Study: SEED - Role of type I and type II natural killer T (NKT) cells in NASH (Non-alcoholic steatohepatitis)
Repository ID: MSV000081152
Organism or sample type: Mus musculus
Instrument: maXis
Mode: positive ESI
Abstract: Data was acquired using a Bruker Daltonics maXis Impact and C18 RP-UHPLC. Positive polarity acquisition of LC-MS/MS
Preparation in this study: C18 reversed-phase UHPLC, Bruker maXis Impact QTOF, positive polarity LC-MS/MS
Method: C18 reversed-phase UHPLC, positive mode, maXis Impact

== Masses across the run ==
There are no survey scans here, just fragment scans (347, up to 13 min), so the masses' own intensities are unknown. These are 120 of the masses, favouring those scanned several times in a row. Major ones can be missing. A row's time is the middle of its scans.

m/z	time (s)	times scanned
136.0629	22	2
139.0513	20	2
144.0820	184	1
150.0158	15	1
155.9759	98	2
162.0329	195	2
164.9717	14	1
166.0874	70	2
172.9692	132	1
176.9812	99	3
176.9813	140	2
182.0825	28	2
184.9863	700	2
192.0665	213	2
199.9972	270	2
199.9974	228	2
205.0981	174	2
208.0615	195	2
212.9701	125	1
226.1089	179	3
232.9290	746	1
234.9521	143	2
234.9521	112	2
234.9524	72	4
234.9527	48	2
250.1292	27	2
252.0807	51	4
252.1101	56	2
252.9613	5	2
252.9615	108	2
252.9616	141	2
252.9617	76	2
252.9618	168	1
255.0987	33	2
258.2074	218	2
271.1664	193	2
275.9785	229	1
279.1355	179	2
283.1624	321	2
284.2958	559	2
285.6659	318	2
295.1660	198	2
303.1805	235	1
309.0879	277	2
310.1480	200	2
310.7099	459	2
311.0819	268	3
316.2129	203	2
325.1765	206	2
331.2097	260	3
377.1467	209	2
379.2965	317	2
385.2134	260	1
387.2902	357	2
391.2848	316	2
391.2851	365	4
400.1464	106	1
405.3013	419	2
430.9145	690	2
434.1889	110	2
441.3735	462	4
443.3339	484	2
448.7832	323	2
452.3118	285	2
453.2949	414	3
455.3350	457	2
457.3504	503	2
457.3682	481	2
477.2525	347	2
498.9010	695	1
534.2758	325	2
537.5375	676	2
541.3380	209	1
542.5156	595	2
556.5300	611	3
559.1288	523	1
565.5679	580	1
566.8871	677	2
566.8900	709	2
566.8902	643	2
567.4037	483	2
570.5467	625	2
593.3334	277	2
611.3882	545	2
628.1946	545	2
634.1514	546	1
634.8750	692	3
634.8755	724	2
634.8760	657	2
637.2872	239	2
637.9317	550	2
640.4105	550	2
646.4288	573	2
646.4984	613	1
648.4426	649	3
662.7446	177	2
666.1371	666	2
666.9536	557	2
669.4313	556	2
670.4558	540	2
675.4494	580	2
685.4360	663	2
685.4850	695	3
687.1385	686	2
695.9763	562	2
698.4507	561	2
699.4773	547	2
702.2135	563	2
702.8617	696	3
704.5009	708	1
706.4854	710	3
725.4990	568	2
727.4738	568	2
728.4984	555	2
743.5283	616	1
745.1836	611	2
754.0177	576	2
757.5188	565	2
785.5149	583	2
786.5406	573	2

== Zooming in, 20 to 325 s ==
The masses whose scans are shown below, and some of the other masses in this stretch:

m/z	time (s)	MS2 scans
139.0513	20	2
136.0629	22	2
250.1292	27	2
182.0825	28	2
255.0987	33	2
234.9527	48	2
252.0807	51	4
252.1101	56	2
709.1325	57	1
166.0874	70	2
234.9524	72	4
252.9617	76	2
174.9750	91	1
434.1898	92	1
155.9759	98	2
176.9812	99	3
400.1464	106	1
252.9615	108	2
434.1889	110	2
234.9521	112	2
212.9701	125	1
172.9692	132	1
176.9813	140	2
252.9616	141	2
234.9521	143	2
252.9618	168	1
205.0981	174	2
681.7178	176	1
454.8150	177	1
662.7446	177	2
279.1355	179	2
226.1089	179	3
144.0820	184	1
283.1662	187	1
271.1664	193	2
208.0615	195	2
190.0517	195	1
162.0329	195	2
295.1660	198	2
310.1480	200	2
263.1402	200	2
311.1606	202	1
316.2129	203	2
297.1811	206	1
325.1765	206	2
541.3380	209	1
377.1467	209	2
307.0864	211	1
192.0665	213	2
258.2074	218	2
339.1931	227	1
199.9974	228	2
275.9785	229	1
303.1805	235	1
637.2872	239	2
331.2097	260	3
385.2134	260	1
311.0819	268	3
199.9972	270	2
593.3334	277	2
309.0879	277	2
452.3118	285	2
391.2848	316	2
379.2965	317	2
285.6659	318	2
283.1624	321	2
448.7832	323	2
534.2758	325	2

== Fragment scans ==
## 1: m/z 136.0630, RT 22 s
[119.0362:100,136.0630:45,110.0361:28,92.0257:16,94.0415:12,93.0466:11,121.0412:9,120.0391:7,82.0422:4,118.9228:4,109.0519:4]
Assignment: Peaks explained: 119.0362 C5H3N4+, 92.0257 C4H2N3+. Ion formula C5H6N5+; adduct and structure open. Estimated probability 1.00.

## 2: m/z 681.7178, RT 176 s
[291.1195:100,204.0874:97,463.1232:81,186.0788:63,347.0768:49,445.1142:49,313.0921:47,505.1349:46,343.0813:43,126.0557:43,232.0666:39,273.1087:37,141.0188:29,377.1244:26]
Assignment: No confident formula. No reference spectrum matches.

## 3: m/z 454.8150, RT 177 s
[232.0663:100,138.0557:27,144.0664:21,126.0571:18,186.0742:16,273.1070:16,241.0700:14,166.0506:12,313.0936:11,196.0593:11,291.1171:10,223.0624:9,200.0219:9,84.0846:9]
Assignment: Small ions: 144.0664 C6H10NO3+, 126.0571 C6H8NO2+. No confident formula. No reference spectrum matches.

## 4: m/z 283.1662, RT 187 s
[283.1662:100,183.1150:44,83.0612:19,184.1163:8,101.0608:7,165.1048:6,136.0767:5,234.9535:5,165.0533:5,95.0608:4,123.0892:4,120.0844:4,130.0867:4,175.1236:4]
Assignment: Likely formula C14H22N2O4 ([M+H]+, ion C14H23N2O4+). A better scan would help confirm this. Estimated probability 0.71.

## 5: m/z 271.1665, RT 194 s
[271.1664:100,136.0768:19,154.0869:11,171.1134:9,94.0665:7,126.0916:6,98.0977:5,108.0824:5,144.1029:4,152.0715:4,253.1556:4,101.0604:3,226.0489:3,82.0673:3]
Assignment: Peaks explained: 171.1134 C8H15N2O2+, 154.0869 C8H12NO2+, 136.0768 C8H10NO+, 94.0665 C6H8N+. Likely formula C13H22N2O4 ([M+H]+, ion C13H23N2O4+). Estimated probability 0.78.
Ranked candidates for C13H22N2O4 [M+H]+:
O=C(O)CCCCN=CCC=NCCCCC(=O)O (in silico): 0.10
other: 0.90

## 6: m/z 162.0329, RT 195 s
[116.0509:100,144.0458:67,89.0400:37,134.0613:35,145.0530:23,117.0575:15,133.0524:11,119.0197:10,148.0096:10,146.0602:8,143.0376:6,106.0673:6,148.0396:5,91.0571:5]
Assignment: Small ions: 89.0400 C7H5+. No confident formula. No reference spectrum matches.

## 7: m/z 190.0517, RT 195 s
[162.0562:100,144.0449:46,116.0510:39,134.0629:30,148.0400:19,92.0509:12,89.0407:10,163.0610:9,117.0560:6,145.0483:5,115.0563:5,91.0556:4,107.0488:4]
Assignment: Likely metal adduct ion. Estimated probability 0.68.

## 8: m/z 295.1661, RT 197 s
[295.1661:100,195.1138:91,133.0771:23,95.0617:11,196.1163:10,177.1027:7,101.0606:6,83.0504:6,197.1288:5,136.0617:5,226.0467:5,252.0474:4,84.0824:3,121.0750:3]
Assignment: Fragment formulas: 195.1138 C10H15N2O2+, 133.0771 C8H9N2+. Tentative composition C15H23N2O4+. Estimated probability 0.61.

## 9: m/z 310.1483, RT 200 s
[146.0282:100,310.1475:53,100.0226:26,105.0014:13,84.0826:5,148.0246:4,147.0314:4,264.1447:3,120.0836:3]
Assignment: Tentative composition C16H24NO3S+. Estimated probability 0.56.
Ranked candidates for C16H23NO3S [M+H]+:
CCC(C)(C)c1ccc(OCC2NC(C(=O)O)CS2)cc1: 0.10
Cc1ccc(C(C)(C)C)c(OCC2NC(C(=O)O)CS2)c1: 0.08
other: 0.82

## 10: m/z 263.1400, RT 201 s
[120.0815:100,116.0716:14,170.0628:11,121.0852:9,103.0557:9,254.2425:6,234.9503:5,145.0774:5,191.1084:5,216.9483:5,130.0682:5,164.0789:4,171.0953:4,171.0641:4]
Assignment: Likely formula C14H18N2O3 ([M+H]+, ion C14H19N2O3+). Estimated probability 0.97.

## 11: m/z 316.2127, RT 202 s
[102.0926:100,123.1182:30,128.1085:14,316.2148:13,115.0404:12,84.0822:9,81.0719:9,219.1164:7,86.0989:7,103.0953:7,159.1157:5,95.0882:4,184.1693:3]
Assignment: Likely formula C16H29NO5 ([M+H]+, ion C16H30NO5+). Estimated probability 0.89.
Ranked candidates for C16H29NO5 [M+H]+:
COC(=O)CCC(=O)OCCN1C(C)(C)CC(O)CC1(C)C: 0.11
CC1(C)CC(OC(=O)CCCC(=O)O)CC(C)(C)N1CCO (in silico): 0.03
COC(=O)CCC(=O)OC1CC(C)(C)N(CCO)C(C)(C)C1 (in silico): 0.03
other: 0.83

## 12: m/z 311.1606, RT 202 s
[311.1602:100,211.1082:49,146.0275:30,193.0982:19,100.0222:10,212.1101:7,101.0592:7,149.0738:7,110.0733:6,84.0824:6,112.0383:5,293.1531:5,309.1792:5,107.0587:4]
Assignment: Mass differences fit H2O to 293.1531. Likely formula C15H22N2O5 ([M+H]+, ion C15H23N2O5+). A better scan would help confirm this. Estimated probability 0.80.

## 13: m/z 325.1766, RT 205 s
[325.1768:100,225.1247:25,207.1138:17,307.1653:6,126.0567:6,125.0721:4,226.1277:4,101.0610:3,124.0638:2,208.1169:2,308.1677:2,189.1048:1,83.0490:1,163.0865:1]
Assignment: Tentative composition C16H25N2O5+. A better scan would help confirm this. Estimated probability 0.70.

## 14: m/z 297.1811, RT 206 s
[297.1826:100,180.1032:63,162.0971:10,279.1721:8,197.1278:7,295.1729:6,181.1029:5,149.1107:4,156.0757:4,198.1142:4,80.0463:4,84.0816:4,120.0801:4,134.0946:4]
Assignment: Mass differences fit H2O to 279.1721. Ion formula C15H25N2O4+; adduct and structure open. A better scan would help confirm this. Estimated probability 0.94.

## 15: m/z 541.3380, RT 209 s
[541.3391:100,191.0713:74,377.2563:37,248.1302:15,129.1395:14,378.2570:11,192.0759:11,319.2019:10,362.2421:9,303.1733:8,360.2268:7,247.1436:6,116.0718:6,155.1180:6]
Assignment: Likely formula C30H44N4O5 ([M+H]+, ion C30H45N4O5+). Estimated probability 0.87.

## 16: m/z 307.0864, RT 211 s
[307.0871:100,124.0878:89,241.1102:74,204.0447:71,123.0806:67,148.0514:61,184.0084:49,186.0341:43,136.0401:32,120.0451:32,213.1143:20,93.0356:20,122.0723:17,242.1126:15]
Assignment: Assigned ions: 241.1102 C13H13N4O+, 124.0878 C6H10N3+. [M+H]+ of C13H14N4O3S, probably Cc1cc(C)nc(NS(=O)(=O)c2ccc(NC=O)cc2)n1. Estimated probability 0.72.
Ranked candidates for C13H14N4O3S [M+H]+:
Cc1cc(C)nc(NS(=O)(=O)c2ccc(NC=O)cc2)n1: 0.72
other: 0.28

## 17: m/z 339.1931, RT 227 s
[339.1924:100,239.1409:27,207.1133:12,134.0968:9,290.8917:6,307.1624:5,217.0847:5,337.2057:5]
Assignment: Assigned product ions: 239.1409 C12H19N2O3+, 217.0847 C8H13N2O5+, 207.1133 C11H15N2O2+, 134.0968 C9H12N+. Tentative composition C17H27N2O5+. Estimated probability 0.62.
Ranked candidates for C17H26N2O5 [M+H]+:
COC(=O)CCCCN(C(=O)OC(C)(C)C)c1cc(OC)ccn1: 0.06
COC(=O)C12CC=CCC(NC(=O)OC(C)(C)C)C(=O)N1CCC2: 0.04
other: 0.90

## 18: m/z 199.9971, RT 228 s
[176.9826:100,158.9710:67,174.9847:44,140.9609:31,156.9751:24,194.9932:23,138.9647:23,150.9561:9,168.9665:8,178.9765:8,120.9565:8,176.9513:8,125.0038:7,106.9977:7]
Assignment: Likely inorganic or metal-containing ion. Estimated probability 0.80.

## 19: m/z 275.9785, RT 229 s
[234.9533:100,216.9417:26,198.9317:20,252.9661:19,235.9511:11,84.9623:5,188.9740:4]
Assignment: Likely inorganic or metal-containing ion. Estimated probability 0.80.

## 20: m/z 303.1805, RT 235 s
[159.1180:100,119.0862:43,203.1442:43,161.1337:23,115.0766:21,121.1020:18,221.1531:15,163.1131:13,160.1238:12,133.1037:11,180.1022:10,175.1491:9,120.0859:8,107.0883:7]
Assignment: Assigned ions: 203.1442 C14H19O+, 161.1337 C12H17+, 159.1180 C12H15+, 121.1020 C9H13+, 119.0862 C9H11+, 115.0766 C6H11O2+. Tentative composition C15H27O6+. Estimated probability 0.75.

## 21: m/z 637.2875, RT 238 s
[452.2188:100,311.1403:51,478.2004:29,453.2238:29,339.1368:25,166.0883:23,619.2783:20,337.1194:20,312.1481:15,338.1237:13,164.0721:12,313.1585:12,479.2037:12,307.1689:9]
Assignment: Likely formula C33H40N4O9 ([M+H]+, ion C33H41N4O9+). Estimated probability 0.93.
Ranked candidates for C33H40N4O9 [M+H]+:
CC1=C(CCC(=O)O)C(=Cc2[nH]c(CC3NC(=O)C(C(O)CO)=C3C)c(C)c2CCC(=O)O)N=C1C=C1NC(=O)C(C)=C1CCO (in silico): 0.06
Cc1c(C=O)[nH]c(Cc2[nH]c3c(c2C)C(=O)C(C(=O)O)C3c2[nH]c(CC3NC(=O)C(CO)C3C)c(C)c2CCC(=O)O)c1CCO (in silico): 0.04
other: 0.90

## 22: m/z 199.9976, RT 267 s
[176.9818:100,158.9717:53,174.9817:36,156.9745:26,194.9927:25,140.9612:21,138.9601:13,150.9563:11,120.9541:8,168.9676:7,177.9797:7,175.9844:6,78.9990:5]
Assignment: Likely inorganic or metal-containing ion. Estimated probability 0.80.

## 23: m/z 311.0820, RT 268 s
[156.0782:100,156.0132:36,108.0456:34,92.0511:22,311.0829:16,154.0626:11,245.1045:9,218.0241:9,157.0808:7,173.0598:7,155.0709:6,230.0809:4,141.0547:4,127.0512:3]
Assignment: Assigned product ions: 156.0782 C6H10N3O2+, 156.0132 C6H6NO2S+, 108.0456 C6H6NO+. [M+H]+ of C12H14N4O4S, probably Sulfadimethoxine, COc1cc(NS(=O)(=O)c2ccc(N)cc2)nc(OC)n1. Estimated probability 0.79.
Ranked candidates for C12H14N4O4S [M+H]+:
Sulfadimethoxine, COc1cc(NS(=O)(=O)c2ccc(N)cc2)nc(OC)n1: 0.79
sulphamoprine, COc1cc(OC)nc(NS(=O)(=O)c2ccc(N)cc2)n1: 0.09
Sulfadoxine, COc1ncnc(NS(=O)(=O)c2ccc(N)cc2)c1OC: 0.05
other: 0.07

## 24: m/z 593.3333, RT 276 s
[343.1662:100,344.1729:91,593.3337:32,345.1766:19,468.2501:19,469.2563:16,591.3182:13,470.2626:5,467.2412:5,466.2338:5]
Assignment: Likely formula C33H44N4O6 ([M+H]+, ion C33H45N4O6+). Estimated probability 0.88.
Ranked candidates for C33H44N4O6 [M+H]+:
CCC1=C(C)C(=O)NC1CC1=NC(=Cc2[nH]c(CC3NC(=O)C(CC)C3C)c(C)c2CCC(=O)O)C(CCC(=O)O)=C1C (in silico): 0.12
CCC=C(C)C(Cc1[nH]c(C=C2N=C(CC3NC(=O)C(C)=C3CC)C(C)=C2CCC(=O)O)c(CCC(=O)O)c1C)NC=O: 0.04
other: 0.84

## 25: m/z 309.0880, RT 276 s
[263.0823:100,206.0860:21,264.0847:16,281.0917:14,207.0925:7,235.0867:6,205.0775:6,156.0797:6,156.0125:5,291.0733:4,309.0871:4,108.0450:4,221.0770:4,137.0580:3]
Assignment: Mass differences fit CH2O2 to 263.0823. Assigned product ions: 263.0823 C16H11N2O2+, 235.0867 C15H11N2O+, 207.0925 C14H11N2+, 205.0775 C14H9N2+. [M+H]+ of C17H12N2O4, probably Flazin, O=C(O)c1cc2c([nH]c3ccccc32)c(-c2ccc(CO)o2)n1. Estimated probability 0.80. Likely class: Harmala alkaloids.
Ranked candidates for C17H12N2O4 [M+H]+:
Flazin, O=C(O)c1cc2c([nH]c3ccccc32)c(-c2ccc(CO)o2)n1: 0.80
other: 0.20

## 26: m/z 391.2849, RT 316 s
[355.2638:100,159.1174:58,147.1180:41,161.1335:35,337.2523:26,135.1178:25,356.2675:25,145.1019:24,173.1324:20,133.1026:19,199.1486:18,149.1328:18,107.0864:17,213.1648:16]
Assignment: Likely formula C24H38O4 ([M+H]+, ion C24H39O4+). Estimated probability 0.81.
Ranked candidates:
CC(CCC(=O)O)C1CCC2C3CC(=O)C4CC(O)CCC4(C)C3CCC12C as [M+H]+: 0.16
3beta,7beta-Dihydroxychol-5-en-24-oic Acid, CC(CCC(=O)O)C1CCC2C3C(O)C=C4CC(O)CCC4(C)C3CCC12C as [M+H]+: 0.06
Muricholic acid, CC(CCC(=O)O)C1CCC2C3C(O)C(O)C4CC(O)CCC4(C)C3CCC12C as [M+H-H2O]+: 0.04
12alpha-hydroxy-3-oxo-5beta-cholan-24-oate, CC(CCC(=O)O)C1CCC2C3CCC4CC(=O)CCC4(C)C3CC(O)C12C as [M+H]+: 0.04
other: 0.70

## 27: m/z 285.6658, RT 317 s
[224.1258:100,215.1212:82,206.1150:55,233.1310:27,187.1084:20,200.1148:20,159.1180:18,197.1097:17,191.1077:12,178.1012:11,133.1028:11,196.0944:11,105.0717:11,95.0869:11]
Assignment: No confident formula. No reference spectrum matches.

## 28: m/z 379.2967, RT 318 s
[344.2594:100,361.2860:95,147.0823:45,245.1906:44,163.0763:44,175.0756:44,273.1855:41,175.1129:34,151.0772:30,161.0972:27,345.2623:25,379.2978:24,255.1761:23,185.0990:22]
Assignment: Fragments: 361.2860 C22H37N2O2+, 344.2594 C22H34NO2+, 245.1906 C17H25O+, 175.0756 C11H11O2+, 163.0763 C10H11O2+, 147.0823 C10H11O+. Likely formula C22H38N2O3 ([M+H]+, ion C22H39N2O3+). Estimated probability 0.77.

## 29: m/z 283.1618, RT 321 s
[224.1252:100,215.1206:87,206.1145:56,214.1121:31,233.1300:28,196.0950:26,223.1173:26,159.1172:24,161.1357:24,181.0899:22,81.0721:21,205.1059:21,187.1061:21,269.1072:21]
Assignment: No confident formula. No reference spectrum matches.

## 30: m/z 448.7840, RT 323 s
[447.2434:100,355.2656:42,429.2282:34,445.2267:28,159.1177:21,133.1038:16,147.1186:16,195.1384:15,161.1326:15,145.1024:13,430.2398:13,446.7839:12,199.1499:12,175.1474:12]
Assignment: Small ions: 159.1177 C12H15+, 147.1186 C11H15+, 145.1024 C11H13+. No confident formula. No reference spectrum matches.

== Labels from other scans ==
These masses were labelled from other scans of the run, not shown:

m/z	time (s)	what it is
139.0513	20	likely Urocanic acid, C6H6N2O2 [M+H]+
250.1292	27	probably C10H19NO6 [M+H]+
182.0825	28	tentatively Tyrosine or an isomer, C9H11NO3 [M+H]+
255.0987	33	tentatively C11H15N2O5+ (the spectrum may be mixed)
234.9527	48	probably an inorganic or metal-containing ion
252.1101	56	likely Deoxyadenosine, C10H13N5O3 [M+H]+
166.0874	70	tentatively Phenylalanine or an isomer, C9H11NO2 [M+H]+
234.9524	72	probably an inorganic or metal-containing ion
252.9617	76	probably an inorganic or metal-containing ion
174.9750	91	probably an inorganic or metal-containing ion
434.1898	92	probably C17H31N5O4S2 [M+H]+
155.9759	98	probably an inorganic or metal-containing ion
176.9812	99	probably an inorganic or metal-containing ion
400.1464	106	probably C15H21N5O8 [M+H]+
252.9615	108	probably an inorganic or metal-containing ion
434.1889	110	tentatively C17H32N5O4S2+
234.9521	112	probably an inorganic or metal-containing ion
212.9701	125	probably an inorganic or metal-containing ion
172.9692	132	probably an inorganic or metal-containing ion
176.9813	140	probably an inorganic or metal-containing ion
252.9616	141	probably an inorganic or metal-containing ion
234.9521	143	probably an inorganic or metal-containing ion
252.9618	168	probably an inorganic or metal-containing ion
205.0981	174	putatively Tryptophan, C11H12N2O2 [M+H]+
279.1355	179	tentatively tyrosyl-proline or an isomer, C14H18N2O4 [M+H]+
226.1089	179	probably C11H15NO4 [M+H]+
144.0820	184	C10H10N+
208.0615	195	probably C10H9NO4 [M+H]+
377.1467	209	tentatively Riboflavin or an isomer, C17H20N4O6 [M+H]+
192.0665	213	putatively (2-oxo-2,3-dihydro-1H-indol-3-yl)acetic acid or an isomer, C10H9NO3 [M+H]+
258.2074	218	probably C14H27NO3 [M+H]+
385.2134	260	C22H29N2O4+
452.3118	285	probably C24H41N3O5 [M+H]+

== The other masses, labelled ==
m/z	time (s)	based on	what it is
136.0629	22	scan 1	C5H6N5+
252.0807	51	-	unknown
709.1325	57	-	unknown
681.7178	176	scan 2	unknown
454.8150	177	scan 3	unknown
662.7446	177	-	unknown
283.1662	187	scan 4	probably C14H22N2O4 [M+H]+
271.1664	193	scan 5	probably C13H22N2O4 [M+H]+
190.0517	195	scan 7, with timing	probably [M+H-H2O]+ of the molecule that gives 208.0615 (C10H9NO4)
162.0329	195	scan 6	unknown
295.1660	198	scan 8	tentatively C15H23N2O4+
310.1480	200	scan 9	tentatively C16H24NO3S+
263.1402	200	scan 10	probably C14H18N2O3 [M+H]+
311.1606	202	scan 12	probably C15H22N2O5 [M+H]+
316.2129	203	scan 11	probably C16H29NO5 [M+H]+
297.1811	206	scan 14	probably C15H25N2O4+
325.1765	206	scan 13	tentatively C16H25N2O5+
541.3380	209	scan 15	probably C30H44N4O5 [M+H]+
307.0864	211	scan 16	likely Cc1cc(C)nc(NS(=O)(=O)c2ccc(NC=O)cc2)n1, C13H14N4O3S [M+H]+
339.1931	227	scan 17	tentatively C17H27N2O5+
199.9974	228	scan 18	probably an inorganic or metal-containing ion
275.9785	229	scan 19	probably an inorganic or metal-containing ion
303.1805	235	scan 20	tentatively C15H27O6+
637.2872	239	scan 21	probably C33H40N4O9 [M+H]+
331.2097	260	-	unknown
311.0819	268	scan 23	likely Sulfadimethoxine, C12H14N4O4S [M+H]+, often an added standard
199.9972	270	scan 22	probably an inorganic or metal-containing ion
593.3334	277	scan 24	probably C33H44N4O6 [M+H]+
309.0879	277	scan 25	likely Flazin, C17H12N2O4 [M+H]+
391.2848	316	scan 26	probably C24H38O4 [M+H]+
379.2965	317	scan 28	probably C22H38N2O3 [M+H]+
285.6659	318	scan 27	unknown
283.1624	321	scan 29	unknown
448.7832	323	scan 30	unknown
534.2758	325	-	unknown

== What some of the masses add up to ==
- At 195 s, 2 masses probably come from one molecule, C10H9NO4: 208.0615 [M+H]+ and 190.0517 [M+H-H2O]+.